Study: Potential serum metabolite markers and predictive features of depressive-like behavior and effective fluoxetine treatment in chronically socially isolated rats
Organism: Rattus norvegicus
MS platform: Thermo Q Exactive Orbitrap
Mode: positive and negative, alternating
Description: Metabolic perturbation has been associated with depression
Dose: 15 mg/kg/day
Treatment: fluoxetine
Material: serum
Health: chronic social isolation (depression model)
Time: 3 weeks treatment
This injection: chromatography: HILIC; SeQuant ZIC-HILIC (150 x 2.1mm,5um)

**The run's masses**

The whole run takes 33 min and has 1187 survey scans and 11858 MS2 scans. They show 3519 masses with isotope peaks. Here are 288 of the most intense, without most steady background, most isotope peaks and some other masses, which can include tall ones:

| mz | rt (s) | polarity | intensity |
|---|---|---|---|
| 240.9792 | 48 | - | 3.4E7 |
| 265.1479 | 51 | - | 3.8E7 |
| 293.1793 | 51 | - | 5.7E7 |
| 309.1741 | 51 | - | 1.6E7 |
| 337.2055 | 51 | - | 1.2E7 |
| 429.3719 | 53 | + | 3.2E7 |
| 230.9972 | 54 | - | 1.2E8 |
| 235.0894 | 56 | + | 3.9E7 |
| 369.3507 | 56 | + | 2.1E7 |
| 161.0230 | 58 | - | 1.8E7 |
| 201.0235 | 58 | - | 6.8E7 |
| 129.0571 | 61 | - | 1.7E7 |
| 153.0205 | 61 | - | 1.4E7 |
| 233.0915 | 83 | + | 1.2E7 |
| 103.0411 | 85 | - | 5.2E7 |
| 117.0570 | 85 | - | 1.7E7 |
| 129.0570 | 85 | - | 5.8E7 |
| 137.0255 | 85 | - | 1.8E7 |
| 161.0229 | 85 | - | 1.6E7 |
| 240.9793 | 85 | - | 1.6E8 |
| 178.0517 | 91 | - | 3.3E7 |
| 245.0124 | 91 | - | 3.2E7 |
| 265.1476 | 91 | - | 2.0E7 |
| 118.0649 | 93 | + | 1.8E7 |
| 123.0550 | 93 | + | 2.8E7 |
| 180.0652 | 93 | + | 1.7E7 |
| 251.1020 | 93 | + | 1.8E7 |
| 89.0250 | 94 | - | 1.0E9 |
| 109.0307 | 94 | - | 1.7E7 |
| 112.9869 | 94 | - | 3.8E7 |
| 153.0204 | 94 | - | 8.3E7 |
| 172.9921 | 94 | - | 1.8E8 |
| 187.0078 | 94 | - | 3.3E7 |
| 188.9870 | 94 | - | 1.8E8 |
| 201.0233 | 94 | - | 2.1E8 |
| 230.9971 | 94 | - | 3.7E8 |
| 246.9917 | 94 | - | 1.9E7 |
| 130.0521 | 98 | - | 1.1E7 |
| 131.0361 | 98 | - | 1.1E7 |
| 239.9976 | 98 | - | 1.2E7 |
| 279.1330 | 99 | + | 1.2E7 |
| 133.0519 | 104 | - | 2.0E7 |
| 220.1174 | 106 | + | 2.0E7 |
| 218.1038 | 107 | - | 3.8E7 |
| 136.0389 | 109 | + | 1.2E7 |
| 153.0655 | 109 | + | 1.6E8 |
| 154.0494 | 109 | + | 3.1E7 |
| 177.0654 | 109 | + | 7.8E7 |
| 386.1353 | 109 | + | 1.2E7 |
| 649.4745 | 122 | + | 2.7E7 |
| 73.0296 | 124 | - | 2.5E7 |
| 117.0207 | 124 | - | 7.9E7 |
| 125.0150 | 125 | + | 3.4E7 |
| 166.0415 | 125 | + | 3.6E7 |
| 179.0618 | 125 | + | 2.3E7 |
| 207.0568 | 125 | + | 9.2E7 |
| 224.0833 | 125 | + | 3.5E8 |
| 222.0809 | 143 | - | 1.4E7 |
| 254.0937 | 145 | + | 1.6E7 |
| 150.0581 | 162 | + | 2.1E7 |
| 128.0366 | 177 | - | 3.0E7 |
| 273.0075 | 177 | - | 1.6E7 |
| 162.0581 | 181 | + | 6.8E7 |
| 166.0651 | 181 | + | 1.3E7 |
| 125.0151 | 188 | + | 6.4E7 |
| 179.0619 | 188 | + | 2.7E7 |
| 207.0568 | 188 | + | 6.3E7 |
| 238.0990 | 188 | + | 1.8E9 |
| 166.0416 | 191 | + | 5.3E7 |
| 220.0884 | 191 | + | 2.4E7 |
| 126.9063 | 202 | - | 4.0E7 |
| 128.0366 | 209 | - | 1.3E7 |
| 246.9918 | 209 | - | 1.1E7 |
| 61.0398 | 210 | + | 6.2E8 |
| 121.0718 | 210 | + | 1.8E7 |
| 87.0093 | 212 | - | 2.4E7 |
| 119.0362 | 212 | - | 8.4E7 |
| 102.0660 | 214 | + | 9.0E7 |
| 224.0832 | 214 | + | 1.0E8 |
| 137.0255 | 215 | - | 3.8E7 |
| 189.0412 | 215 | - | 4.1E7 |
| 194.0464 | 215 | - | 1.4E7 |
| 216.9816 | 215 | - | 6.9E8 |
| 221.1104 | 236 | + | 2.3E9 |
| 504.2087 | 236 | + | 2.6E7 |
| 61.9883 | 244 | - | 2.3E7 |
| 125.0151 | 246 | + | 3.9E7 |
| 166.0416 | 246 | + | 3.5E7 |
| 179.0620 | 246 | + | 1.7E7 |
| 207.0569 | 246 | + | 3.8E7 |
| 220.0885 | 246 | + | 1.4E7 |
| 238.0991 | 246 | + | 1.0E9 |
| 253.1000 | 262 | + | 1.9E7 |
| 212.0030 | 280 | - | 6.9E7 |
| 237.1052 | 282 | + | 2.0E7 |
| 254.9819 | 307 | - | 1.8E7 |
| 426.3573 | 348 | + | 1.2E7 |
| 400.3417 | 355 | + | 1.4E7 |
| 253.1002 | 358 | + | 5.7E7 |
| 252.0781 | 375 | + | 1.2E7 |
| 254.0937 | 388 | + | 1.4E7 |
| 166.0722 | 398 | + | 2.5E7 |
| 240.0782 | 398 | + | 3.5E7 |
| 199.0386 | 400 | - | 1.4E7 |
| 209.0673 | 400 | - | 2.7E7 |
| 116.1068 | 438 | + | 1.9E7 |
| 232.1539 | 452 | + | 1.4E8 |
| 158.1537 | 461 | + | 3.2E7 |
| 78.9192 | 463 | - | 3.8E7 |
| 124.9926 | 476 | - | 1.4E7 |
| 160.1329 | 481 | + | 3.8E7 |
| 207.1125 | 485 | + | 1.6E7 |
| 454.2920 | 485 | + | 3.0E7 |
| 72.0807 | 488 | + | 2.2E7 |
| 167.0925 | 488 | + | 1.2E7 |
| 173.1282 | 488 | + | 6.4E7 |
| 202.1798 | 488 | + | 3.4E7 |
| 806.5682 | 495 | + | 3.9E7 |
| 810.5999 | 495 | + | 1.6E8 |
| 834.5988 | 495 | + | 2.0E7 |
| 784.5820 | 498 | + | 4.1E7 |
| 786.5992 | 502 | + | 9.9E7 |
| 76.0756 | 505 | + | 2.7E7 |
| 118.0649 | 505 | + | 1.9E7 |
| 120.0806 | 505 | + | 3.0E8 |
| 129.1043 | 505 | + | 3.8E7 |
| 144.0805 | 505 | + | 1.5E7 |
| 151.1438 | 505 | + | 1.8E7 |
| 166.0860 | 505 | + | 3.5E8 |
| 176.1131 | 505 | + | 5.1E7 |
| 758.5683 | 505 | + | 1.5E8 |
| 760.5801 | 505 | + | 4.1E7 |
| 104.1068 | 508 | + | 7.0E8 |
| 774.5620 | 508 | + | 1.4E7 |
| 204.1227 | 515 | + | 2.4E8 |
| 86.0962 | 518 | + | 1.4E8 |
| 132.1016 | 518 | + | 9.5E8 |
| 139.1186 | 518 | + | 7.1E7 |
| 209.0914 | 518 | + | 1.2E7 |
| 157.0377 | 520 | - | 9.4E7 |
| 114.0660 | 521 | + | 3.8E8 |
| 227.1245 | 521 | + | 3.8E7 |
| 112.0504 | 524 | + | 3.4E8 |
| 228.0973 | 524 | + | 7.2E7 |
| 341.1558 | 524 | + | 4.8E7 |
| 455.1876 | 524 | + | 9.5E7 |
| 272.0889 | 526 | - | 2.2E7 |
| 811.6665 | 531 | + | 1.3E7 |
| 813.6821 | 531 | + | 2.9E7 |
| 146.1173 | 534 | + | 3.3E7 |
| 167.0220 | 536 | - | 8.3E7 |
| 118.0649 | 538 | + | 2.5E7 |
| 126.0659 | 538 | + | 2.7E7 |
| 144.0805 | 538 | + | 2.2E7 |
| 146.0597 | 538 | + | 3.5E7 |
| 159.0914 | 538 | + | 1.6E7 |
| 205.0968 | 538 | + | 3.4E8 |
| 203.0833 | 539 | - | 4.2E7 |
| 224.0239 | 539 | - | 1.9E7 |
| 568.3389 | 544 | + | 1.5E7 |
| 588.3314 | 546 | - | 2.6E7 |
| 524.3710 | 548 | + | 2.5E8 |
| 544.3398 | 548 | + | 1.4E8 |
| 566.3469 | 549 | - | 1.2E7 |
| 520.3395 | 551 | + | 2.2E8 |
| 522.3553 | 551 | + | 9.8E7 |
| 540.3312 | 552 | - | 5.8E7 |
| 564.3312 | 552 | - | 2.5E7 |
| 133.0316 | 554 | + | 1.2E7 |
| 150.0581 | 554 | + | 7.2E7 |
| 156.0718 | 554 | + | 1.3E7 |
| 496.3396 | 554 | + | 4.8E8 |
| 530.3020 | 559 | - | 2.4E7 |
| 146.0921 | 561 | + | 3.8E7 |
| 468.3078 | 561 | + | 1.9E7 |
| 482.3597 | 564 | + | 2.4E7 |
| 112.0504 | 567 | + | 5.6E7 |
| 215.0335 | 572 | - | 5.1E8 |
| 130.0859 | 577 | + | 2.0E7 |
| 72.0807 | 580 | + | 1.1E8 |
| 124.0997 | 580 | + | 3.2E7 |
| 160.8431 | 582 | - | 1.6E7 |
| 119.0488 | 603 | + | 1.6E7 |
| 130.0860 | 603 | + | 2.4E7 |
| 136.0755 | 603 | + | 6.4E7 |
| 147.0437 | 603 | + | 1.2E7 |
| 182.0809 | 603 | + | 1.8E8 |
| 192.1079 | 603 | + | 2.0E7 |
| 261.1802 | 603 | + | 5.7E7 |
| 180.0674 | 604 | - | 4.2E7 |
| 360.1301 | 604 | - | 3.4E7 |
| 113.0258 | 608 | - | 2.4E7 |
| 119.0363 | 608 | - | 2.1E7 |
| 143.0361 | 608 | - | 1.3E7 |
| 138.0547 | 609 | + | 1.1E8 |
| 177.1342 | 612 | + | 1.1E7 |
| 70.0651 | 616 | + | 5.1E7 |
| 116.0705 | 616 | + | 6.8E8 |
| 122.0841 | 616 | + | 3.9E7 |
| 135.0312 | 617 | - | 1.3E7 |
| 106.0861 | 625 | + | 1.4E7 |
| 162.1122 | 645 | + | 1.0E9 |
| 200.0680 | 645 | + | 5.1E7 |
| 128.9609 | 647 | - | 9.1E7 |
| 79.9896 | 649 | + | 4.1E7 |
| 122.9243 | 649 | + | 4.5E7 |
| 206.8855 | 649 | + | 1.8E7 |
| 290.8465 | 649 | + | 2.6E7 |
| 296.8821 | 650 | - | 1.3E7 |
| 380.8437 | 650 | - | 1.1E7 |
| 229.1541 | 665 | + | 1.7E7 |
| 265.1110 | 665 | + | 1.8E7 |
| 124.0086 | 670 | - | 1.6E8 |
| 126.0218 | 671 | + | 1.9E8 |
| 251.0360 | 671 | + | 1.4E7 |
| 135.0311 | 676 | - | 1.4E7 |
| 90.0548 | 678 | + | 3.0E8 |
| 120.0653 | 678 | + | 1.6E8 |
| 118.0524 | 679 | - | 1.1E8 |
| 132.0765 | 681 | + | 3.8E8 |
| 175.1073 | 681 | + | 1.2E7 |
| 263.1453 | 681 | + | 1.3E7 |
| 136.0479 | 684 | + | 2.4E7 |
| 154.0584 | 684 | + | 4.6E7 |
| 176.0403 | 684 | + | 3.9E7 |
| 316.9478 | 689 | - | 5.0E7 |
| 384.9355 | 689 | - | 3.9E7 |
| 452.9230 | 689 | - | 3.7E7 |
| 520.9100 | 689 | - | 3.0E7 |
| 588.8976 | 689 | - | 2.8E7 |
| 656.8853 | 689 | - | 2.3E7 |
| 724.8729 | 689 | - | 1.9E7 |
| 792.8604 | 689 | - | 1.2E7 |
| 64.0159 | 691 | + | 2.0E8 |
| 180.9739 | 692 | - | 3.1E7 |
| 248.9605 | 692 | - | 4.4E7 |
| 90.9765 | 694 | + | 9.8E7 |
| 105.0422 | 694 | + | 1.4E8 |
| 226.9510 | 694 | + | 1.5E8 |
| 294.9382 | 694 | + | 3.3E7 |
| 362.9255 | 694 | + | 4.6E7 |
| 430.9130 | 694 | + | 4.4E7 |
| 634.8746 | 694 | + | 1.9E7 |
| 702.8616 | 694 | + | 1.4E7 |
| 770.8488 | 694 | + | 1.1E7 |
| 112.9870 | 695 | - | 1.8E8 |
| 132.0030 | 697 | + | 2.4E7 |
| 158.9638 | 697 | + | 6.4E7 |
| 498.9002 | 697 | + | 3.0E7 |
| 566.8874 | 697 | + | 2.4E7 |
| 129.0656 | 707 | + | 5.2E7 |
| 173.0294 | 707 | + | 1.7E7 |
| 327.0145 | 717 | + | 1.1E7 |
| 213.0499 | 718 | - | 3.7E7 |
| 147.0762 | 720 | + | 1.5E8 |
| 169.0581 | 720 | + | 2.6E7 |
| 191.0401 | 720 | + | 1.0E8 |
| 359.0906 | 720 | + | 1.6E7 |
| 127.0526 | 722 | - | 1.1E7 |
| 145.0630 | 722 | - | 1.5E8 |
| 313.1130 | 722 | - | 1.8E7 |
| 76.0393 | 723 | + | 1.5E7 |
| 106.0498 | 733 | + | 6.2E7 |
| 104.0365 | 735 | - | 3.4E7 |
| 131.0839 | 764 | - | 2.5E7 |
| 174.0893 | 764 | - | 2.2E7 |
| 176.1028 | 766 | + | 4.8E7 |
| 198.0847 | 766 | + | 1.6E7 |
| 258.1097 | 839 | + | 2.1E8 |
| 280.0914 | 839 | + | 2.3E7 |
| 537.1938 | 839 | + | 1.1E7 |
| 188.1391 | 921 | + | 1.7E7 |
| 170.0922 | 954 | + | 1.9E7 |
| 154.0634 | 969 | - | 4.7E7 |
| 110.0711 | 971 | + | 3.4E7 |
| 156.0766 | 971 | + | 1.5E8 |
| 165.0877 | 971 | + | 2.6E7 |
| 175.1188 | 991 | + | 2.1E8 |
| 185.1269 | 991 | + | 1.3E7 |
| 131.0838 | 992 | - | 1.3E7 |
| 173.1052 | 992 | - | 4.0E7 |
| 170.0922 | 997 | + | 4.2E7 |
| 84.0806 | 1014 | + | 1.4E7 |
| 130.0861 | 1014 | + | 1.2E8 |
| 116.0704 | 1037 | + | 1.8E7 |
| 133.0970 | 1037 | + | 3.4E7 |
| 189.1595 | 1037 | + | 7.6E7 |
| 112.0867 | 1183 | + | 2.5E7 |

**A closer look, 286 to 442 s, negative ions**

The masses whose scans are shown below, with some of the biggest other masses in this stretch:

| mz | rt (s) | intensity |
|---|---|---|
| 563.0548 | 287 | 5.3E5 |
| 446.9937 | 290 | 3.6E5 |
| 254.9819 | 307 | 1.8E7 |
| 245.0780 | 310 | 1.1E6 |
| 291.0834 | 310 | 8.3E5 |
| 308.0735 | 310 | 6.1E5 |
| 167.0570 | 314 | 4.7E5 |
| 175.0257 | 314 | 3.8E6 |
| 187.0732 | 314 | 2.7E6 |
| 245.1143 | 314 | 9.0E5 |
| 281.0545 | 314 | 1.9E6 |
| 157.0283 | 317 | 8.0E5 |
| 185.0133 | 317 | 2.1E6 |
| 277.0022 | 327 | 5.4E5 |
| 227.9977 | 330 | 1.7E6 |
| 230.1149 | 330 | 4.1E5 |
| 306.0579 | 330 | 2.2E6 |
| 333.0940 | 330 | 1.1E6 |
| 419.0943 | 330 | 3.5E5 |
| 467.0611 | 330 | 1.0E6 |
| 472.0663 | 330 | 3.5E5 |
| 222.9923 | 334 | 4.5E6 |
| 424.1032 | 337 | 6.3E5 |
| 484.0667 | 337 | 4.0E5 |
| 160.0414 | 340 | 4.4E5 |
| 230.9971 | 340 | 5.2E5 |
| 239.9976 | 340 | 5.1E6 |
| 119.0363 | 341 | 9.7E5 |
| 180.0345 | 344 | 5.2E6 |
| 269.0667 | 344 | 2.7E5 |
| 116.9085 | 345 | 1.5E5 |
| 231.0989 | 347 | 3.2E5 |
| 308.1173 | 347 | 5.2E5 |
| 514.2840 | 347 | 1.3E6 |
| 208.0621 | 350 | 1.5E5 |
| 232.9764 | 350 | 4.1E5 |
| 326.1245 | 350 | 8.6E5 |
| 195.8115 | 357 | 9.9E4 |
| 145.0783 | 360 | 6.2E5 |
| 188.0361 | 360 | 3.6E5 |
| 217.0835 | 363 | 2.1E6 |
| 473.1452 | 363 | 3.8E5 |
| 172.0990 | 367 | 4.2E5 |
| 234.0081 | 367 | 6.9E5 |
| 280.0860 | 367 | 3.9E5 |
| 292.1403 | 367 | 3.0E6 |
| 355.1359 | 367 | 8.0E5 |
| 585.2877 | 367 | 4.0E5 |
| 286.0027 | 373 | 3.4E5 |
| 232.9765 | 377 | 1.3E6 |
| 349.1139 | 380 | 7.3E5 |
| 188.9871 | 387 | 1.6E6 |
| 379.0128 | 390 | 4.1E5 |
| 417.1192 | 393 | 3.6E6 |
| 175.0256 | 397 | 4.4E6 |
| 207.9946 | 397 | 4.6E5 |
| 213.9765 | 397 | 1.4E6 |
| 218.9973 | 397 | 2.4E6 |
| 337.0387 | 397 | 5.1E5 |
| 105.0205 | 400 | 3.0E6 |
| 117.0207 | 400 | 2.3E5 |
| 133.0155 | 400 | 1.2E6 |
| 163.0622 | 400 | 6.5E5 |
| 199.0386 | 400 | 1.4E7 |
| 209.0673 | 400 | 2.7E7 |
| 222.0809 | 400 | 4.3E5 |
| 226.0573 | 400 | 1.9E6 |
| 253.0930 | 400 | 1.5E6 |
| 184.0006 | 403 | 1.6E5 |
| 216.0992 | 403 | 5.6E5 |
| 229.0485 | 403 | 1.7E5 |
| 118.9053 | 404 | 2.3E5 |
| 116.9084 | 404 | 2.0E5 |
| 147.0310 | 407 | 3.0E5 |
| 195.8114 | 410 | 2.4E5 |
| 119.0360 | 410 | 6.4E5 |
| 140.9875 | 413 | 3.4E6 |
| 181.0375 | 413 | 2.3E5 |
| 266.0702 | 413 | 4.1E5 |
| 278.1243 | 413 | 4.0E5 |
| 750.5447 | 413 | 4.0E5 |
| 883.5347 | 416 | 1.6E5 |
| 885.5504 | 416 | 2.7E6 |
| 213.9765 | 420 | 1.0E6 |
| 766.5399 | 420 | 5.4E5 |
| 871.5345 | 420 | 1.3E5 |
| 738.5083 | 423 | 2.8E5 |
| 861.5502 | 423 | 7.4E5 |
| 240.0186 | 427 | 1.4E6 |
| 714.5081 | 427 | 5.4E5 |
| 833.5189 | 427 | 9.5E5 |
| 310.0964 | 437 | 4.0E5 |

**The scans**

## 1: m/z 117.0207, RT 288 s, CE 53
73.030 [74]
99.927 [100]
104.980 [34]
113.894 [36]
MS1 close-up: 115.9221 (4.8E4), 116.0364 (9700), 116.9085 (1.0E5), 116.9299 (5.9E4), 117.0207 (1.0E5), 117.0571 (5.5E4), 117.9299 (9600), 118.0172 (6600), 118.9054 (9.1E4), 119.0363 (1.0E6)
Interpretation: Reads as inorganic or metal-containing ion. Confidence 0.65. The spectrum may be mixed.

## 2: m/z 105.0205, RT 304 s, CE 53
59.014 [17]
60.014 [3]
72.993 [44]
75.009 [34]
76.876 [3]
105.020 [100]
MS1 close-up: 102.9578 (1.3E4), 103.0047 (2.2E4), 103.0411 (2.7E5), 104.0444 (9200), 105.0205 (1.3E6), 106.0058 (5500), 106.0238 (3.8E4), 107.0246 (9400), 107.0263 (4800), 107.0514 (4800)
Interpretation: No confident formula. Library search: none.

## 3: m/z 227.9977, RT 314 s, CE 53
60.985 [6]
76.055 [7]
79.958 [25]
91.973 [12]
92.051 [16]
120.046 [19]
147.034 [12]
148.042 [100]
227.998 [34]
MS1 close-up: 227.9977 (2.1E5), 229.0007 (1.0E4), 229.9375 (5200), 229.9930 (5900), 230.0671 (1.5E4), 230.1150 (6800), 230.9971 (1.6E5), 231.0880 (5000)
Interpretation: Ion C8H6NO5S-, likely [M-H]- of C8H7NO5S; structure open. Confidence 0.89.
Assigned peaks:
- 227.998: precursor
- 148.042: C8H6NO2- (SO3 lost)
- 120.046: C7H6NO-
- 92.051: C6H6N-

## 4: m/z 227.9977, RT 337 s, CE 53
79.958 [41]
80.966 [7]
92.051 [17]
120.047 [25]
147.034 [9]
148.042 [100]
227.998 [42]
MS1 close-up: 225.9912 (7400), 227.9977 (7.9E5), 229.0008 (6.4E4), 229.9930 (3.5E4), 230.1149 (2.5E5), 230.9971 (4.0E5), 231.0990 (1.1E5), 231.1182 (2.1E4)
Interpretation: Ion C8H6NO5S-, likely [M-H]- of C8H7NO5S; structure open. Confidence 0.89.
Assigned peaks:
- 227.998: precursor
- 148.042: C8H6NO2- (SO3 lost)
- 120.047: C7H6NO-
- 92.051: C6H6N-
- 80.966: HO3S-

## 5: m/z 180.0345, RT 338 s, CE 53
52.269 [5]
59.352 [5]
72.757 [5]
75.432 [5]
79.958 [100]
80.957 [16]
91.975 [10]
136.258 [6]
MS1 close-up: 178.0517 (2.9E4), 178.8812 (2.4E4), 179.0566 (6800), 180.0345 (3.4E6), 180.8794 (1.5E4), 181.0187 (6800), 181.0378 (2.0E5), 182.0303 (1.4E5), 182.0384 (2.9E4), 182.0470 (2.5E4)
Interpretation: Reads as inorganic or metal-containing ion. A better scan would help confirm this. Confidence 0.78.

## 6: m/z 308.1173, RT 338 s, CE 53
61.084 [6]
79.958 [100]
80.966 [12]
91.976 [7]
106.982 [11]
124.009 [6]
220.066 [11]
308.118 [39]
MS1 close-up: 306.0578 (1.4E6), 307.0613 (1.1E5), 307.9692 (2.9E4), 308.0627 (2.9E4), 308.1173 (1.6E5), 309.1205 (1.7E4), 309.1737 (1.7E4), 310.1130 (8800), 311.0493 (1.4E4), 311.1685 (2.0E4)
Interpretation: Ion formula probably C12H22NO6S-. Confidence 0.60.
Assigned peaks:
- 308.118: precursor
- 220.066: C8H14NO4S- (C4H8O2 lost)
- 106.982: C2H3O3S-
- 80.966: HO3S-

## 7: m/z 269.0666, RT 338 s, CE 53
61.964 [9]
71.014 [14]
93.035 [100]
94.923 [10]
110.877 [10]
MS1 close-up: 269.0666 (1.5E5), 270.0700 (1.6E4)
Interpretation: Ion C12H13O7-, likely [M-H]- of C12H14O7; structure open. Confidence 0.73.
Assigned peaks:
- 93.035: C6H5O-
- 71.014: C3H3O2-
Chance of each structure for C12H14O7 [M-H]-:
- O=C(O)c1ccc(OC2OC(CO)C(O)C2O)cc1 8%
- 4-[(2R,3R,4S,5R)-3,4,5-trihydroxyoxan-2-yl]oxybenzoic acid, O=C(O)c1ccc(OC2OCC(O)C(O)C2O)cc1 (in silico) 3%
- other 89%

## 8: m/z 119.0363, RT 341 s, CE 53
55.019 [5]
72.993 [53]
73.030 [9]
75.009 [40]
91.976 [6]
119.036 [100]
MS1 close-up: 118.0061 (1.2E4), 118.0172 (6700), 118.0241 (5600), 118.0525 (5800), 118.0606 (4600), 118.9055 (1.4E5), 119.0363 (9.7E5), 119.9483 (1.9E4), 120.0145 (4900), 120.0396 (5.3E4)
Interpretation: No confident formula. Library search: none.

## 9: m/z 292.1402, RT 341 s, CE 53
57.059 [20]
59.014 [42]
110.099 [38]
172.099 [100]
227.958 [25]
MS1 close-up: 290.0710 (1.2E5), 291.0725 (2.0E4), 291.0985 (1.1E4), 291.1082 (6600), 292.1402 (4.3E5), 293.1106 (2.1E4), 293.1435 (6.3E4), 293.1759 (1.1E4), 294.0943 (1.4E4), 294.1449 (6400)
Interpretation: Ion formula probably C12H22NO7-. A better scan would help confirm this. Confidence 0.82.
Assigned peaks:
- 172.099: C8H14NO3-
- 59.014: C2H3O2-

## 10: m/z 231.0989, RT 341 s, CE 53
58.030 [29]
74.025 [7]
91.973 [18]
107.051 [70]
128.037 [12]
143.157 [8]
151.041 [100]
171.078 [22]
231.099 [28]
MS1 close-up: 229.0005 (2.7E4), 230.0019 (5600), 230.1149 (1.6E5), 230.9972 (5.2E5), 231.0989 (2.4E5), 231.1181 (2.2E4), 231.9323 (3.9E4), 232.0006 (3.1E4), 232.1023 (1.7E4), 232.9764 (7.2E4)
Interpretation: No confident formula. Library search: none. The spectrum may be mixed.

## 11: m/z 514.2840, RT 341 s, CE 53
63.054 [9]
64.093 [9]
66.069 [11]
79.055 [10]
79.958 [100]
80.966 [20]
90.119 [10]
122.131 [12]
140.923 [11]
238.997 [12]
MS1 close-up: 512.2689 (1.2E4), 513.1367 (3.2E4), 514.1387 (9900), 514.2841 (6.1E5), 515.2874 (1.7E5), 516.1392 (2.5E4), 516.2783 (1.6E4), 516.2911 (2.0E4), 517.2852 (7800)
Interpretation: [M-H]- of C26H45NO7S; probably Taurocholic acid, CC(CCC(=O)NCCS(=O)(=O)O)C1CCC2C3C(O)CC4CC(O)CCC4(C)C3CC(O)C12C or a near isomer. Confidence 0.72.
Assigned peaks:
- 80.966: HO3S-
- 79.055: C6H7-
Chance of each structure for C26H45NO7S [M-H]-:
- Taurocholic acid, CC(CCC(=O)NCCS(=O)(=O)O)C1CCC2C3C(O)CC4CC(O)CCC4(C)C3CC(O)C12C 28%
- CC(CCC(=O)NCCS(=O)(=O)O)C1CCC2C3(O)CCC4CC(O)CCC4(C)C3CC(O)C12C 7%
- taurohyocholic acid, CC(CCC(=O)NCCS(=O)(=O)O)C1CCC2C3C(O)C(O)C4CC(O)CCC4(C)C3CCC12C 6%
- CC(CCC(=O)C(CN)S(=O)(=O)O)C1CCC2C3C(O)CC4CC(O)CCC4(C)C3CC(O)C12C 3%
- other 56%

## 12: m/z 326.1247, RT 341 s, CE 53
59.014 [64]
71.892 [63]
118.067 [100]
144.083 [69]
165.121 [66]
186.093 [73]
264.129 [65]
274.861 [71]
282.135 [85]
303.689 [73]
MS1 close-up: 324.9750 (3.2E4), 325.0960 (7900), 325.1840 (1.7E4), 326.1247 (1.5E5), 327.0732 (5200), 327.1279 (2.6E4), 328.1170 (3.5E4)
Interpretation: Ion formula probably C15H20NO7-. A better scan would help confirm this. Confidence 0.69.
Assigned peaks:
- 282.135: C14H20NO5- (CO2 lost)
- 186.093: C12H12NO-
- 144.083: C10H10N-
- 118.067: C8H8N-
- 59.014: C2H3O2-

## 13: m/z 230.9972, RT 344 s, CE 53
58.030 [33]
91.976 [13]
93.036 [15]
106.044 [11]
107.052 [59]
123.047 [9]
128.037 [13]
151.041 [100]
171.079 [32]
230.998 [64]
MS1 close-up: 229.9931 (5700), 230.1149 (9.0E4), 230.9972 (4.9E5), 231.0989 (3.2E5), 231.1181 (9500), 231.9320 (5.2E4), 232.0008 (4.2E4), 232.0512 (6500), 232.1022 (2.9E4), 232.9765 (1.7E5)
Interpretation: Ion C8H7O6S-, likely [M-H]- of C8H8O6S; structure open.

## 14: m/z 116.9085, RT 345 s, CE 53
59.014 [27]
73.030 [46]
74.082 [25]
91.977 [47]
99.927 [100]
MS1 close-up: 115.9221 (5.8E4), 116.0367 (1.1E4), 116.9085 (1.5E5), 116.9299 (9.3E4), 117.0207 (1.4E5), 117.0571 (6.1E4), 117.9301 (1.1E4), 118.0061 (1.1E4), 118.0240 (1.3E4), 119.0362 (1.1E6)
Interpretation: Reads as inorganic or metal-containing ion. A better scan would help confirm this. Confidence 0.78. The spectrum may be mixed.

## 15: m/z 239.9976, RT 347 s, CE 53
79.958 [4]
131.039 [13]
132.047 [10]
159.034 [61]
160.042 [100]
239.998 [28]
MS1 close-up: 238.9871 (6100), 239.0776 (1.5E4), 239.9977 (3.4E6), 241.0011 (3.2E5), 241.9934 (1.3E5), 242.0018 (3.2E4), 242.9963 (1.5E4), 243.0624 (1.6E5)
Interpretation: Ion formula probably C9H6NO5S-. Confidence 0.81.
Assigned peaks:
- 239.998: precursor
- 160.042: C9H6NO2- (SO3 lost)
- 159.034: C9H5NO2-•
- 132.047: C8H6NO-
- 131.039: C8H5NO-•

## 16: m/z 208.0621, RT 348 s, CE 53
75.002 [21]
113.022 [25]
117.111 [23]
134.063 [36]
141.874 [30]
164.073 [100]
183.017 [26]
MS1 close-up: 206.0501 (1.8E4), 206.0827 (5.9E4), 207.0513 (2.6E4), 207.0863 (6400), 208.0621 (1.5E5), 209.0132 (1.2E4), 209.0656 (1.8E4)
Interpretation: Losses from the precursor: CO2 to 164.073, C2H2O3 to 134.063. No confident formula. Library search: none.

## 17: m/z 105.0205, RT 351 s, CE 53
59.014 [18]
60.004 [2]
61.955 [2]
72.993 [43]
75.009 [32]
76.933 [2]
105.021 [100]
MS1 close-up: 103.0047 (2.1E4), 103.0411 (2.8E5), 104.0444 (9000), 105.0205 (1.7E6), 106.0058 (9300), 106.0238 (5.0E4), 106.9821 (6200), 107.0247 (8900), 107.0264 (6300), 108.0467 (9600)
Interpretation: No confident formula. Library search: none.

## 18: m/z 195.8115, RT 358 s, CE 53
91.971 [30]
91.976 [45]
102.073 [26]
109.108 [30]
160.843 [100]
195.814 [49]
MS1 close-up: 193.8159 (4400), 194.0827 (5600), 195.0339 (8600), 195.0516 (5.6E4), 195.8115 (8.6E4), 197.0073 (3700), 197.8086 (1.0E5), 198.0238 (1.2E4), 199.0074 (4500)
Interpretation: Reads as inorganic or metal-containing ion. Confidence 0.65.

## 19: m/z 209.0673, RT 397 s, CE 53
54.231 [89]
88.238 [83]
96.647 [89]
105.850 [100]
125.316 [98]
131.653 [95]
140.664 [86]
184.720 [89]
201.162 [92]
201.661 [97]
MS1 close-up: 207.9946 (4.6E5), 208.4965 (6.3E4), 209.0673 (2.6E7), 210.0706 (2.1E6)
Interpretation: Ion formula probably C7H13O7-. This ion alone may not settle the call. Some main peaks are unassigned, so the spectrum may be mixed.

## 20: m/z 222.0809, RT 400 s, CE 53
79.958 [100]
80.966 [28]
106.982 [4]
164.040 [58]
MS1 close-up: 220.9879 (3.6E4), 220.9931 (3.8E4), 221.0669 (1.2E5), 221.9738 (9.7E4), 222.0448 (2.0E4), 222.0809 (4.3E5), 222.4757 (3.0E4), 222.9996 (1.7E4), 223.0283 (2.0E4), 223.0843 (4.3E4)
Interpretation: Likely calcium adduct ion: CaC10H16NO2-. Confidence 0.73.

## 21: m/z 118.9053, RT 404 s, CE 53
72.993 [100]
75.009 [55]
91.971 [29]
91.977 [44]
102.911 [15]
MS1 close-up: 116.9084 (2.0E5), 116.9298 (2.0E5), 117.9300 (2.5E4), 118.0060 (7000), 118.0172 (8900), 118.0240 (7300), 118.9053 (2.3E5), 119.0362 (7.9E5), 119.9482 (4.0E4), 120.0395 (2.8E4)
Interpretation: No confident formula. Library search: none. The spectrum may be mixed.

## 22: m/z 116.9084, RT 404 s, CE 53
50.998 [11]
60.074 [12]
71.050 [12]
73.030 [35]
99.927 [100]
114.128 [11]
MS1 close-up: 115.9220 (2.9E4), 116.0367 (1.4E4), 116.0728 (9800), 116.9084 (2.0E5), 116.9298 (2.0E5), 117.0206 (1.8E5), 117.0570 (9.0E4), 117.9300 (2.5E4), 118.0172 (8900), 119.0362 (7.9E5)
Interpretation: No confident formula. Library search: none. The spectrum may be mixed.

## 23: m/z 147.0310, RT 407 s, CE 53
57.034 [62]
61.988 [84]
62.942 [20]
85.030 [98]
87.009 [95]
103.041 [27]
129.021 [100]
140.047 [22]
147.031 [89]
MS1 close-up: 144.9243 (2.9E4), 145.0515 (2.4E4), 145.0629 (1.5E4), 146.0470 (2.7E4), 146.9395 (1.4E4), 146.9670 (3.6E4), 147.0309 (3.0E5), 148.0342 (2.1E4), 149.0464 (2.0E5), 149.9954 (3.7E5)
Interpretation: The ion is C5H7O5-. Confidence 0.92.
Assigned peaks:
- 147.031: precursor
- 103.041: C4H7O3- (CO2 lost)
- 87.009: C3H3O3- (C2H4O2 lost)
- 85.030: C4H5O2- (CH2O3 lost)
- 57.034: C3H5O- (C2H2O4 lost)

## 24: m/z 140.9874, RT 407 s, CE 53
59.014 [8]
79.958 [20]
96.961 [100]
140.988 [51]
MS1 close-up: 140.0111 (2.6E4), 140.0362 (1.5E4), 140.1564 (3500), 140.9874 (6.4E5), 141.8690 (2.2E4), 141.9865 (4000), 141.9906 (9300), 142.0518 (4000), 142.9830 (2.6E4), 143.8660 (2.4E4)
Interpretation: Reads as inorganic or metal-containing ion. Confidence 0.80.

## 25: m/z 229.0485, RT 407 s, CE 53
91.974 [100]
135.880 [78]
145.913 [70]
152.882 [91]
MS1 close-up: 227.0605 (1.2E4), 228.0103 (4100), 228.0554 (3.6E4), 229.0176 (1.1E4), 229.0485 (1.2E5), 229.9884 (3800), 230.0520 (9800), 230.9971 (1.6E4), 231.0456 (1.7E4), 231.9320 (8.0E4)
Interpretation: Reads as inorganic or metal-containing ion. Confidence 0.65.

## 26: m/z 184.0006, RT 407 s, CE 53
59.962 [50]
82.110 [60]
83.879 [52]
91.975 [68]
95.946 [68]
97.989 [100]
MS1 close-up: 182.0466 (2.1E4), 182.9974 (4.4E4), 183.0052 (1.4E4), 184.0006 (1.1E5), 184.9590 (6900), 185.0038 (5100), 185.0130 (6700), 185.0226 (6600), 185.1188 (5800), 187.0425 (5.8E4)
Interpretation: Reads as inorganic or metal-containing ion. Confidence 0.65.

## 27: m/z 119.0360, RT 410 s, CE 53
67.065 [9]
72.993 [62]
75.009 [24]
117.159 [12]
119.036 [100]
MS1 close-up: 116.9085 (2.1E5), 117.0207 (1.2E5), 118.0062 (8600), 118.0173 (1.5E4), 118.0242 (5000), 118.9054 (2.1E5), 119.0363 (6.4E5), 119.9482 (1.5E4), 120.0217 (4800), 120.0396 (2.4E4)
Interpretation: Ion formula probably C5H3N4-.

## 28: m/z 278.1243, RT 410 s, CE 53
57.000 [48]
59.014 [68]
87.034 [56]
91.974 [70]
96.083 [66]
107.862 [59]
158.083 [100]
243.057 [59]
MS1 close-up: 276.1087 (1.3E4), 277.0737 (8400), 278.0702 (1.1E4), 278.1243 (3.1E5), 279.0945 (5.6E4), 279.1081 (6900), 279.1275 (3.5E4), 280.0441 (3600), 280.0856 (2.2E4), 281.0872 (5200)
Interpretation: Ion formula probably C11H20NO7-. A better scan would help confirm this.

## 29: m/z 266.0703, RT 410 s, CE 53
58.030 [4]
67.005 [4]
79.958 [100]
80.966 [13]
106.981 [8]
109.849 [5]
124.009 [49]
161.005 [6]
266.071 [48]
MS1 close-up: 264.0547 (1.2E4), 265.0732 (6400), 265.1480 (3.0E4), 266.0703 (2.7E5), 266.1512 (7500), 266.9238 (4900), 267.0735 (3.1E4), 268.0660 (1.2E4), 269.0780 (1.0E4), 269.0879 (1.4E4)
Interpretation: Likely calcium adduct ion: CaC11H16NO4-. Confidence 0.51.

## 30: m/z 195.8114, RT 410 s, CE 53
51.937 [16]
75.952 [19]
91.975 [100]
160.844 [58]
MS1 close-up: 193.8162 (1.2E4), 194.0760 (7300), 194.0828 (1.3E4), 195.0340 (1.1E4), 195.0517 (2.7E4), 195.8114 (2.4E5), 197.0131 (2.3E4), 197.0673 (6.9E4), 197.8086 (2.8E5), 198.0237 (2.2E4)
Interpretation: Reads as inorganic or metal-containing ion. Confidence 0.65.

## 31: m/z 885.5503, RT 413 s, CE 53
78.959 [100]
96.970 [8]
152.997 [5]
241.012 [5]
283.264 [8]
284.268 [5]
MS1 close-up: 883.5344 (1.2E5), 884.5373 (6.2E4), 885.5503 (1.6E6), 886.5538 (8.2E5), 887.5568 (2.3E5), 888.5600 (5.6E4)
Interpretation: Likely the lipid PI 38:4 (C47H83O13P, [M-H]-). Confidence 0.82.
Assigned peaks:
- 283.264: C18H35O2-
- 241.012: C6H10O8P-
- 152.997: C3H6O5P-
- 96.970: H2O4P-
- 78.959: O3P-

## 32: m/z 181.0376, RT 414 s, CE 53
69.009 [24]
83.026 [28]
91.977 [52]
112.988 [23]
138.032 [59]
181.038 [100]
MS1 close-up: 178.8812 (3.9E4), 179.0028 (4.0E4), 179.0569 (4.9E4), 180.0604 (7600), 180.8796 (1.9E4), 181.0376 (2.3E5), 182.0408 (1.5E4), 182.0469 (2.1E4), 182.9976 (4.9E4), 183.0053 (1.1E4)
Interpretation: [M-H]- of C6H6N4O3; best candidate, uncertain: 1-methyluric acid, Cn1c(=O)[nH]c2[nH]c(=O)[nH]c2c1=O. Confidence 0.58.
Assigned peaks:
- 181.038: precursor
- 138.032: C5H4N3O2- (HNCO lost)
- 83.026: C3H3N2O- (C3H2N2O2 lost)
- 69.009: C2HN2O-
Chance of each structure for C6H6N4O3 [M-H]-:
- 1-methyluric acid, Cn1c(=O)[nH]c2[nH]c(=O)[nH]c2c1=O 58%
- other 42%

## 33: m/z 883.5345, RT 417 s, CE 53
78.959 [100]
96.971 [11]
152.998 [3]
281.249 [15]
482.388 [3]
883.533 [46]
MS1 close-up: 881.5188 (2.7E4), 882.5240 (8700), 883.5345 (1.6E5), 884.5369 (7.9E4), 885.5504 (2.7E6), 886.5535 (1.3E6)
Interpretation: Tentatively the lipid PI 38:5 (C47H81O13P, [M-H]-). Confidence 0.65.
Assigned peaks:
- 883.533: precursor
- 281.249: C18H33O2-
- 96.971: H2O4P-
- 78.959: O3P-

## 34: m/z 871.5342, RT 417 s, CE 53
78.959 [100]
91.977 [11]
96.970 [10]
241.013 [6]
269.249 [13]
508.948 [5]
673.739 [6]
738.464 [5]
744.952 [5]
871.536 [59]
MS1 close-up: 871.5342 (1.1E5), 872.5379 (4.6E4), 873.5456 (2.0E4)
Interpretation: Ion C46H80O13P-, likely [M-H]- of C46H81O13P; structure open. Confidence 0.71.
Assigned peaks:
- 871.536: precursor
- 241.013: C6H10O8P-
- 96.970: H2O4P-
- 78.959: O3P-

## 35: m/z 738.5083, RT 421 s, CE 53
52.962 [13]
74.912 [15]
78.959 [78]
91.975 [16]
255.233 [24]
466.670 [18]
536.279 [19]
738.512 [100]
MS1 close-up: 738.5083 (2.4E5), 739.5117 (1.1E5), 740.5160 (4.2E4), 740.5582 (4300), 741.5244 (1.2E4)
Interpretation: Ranked ion formulas (unconfirmed): C41H73NO8P-, score 0.43. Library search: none.

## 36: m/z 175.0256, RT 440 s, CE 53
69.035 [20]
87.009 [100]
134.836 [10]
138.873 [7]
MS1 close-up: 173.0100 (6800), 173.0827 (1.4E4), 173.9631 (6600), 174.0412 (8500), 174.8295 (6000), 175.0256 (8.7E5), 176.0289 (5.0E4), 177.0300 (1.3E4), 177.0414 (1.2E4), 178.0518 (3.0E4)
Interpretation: Ion formula probably C6H7O6-. Confidence 0.55.
Assigned peaks:
- 87.009: C3H3O3- (C3H4O3 lost)
- 69.035: C4H5O-

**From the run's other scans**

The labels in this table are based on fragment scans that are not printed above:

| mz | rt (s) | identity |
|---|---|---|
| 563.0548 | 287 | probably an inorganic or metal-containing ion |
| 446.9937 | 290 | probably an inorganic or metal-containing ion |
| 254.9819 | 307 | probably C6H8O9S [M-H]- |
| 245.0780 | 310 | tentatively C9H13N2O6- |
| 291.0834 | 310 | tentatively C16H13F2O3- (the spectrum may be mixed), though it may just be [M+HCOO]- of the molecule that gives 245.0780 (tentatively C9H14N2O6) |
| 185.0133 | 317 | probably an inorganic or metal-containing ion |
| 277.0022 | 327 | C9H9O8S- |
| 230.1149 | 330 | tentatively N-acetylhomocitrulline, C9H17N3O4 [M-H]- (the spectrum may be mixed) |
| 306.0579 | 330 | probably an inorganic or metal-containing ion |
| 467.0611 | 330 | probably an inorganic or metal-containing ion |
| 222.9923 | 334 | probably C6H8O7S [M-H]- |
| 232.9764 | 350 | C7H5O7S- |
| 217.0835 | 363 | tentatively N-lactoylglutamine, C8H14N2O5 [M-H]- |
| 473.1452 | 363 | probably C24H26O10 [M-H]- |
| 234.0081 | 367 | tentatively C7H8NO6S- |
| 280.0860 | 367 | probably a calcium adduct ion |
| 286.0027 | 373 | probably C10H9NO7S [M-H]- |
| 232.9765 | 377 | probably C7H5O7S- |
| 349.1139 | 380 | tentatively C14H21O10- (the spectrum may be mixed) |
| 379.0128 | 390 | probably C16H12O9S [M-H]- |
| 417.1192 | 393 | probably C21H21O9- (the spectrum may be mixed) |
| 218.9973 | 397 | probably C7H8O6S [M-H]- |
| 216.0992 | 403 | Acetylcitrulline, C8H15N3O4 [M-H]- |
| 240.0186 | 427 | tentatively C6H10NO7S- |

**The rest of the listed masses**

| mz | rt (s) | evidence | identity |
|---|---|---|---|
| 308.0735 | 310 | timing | probably [M+NO3]- of the molecule that gives 245.0780 (tentatively C9H14N2O6) |
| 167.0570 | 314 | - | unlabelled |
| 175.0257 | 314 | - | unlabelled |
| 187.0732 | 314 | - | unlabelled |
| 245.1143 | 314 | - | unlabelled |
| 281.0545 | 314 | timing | probably [M+Cl]- of the molecule that gives 245.0780 (tentatively C9H14N2O6) |
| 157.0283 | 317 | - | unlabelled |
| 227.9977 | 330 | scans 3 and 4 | probably C8H7NO5S [M-H]- |
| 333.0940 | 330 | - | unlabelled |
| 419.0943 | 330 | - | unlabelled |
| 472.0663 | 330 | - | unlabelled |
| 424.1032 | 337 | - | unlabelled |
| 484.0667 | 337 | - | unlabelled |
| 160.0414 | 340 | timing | probably an in-source fragment of the molecule that gives 239.9976 (tentatively C9H6NO5S-) |
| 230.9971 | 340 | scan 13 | probably C8H8O6S [M-H]- |
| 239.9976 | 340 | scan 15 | tentatively C9H6NO5S- |
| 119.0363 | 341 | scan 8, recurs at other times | unlabelled (perhaps background, or a peak's tail) |
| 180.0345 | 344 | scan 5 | probably an inorganic or metal-containing ion |
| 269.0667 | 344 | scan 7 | probably C12H14O7 [M-H]- |
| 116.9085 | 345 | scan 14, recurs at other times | probably an inorganic or metal-containing ion (perhaps background, or a peak's tail) |
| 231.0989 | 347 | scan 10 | unlabelled |
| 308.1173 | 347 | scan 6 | tentatively C12H22NO6S- |
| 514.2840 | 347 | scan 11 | likely Taurocholic acid or an isomer, C26H45NO7S [M-H]- |
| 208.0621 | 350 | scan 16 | unlabelled |
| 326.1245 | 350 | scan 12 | tentatively C15H20NO7- |
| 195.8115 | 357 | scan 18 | probably an inorganic or metal-containing ion |
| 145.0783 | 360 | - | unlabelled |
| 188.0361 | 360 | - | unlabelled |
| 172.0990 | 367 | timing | probably an in-source fragment of the molecule that gives 292.1403 (tentatively C12H23NO7) |
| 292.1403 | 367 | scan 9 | tentatively C12H22NO7-, which with 355.1359, 585.2877 and 172.0990 fits [M-H]- of C12H23NO7 |
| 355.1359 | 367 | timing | probably [M+NO3]- of the molecule that gives 292.1403 (tentatively C12H23NO7) |
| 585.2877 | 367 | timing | probably [2M-H]- of the molecule that gives 292.1403 (tentatively C12H23NO7) |
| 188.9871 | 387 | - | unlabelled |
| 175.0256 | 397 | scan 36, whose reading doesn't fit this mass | unlabelled |
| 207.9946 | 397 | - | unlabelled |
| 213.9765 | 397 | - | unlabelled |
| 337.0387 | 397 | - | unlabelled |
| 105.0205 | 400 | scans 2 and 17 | unlabelled |
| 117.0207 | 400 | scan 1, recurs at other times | probably an inorganic or metal-containing ion (perhaps background, or a peak's tail) |
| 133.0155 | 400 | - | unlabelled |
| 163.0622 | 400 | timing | probably [M-H]- of the molecule that gives 209.0673 (tentatively C6H12O5) |
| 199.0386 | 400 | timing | probably [M+Cl]- of the molecule that gives 209.0673 (tentatively C6H12O5) |
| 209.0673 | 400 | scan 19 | tentatively C7H13O7- (the spectrum may be mixed), which with 163.0622, 199.0386 and 226.0573 fits [M+HCOO]- of C6H12O5 |
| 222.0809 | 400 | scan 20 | probably a calcium adduct ion |
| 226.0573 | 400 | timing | probably [M+NO3]- of the molecule that gives 209.0673 (tentatively C6H12O5) |
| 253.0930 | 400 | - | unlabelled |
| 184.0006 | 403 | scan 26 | probably an inorganic or metal-containing ion |
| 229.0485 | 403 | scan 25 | probably an inorganic or metal-containing ion |
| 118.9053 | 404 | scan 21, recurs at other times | unlabelled (perhaps background, or a peak's tail) |
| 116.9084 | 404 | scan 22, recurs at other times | unlabelled (perhaps background, or a peak's tail) |
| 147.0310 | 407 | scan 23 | C5H7O5- |
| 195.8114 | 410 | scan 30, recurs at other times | probably an inorganic or metal-containing ion (perhaps background, or a peak's tail) |
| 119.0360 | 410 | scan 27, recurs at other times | tentatively C5H3N4- (perhaps background, or a peak's tail) |
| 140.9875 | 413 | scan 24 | probably an inorganic or metal-containing ion |
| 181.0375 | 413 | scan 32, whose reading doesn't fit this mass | unlabelled |
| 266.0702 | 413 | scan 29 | probably a calcium adduct ion |
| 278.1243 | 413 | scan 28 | tentatively C11H20NO7- |
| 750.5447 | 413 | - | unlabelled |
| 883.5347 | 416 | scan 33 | tentatively PI 38:5, C47H81O13P [M-H]- |
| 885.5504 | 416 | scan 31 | likely PI 38:4, C47H83O13P [M-H]- |
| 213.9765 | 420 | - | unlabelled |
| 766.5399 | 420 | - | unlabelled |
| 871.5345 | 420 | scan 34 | probably C46H81O13P [M-H]- |
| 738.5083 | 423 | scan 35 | unlabelled |
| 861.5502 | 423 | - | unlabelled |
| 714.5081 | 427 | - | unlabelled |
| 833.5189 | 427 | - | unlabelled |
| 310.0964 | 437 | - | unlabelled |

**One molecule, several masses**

- At 310 s, 3 masses probably come from one molecule, C9H14N2O6: 245.0780 [M-H]-, 281.0545 [M+Cl]- and 308.0735 [M+NO3]-.
- At 367 s, 4 masses probably come from one molecule, C12H23NO7: 292.1403 [M-H]-, 355.1359 [M+NO3]-, 585.2877 [2M-H]- and 172.0990 fragment.
- At 400 s, 4 masses probably come from one molecule, C6H12O5: 209.0673 [M+HCOO]-, 163.0622 [M-H]-, 199.0386 [M+Cl]- and 226.0573 [M+NO3]-.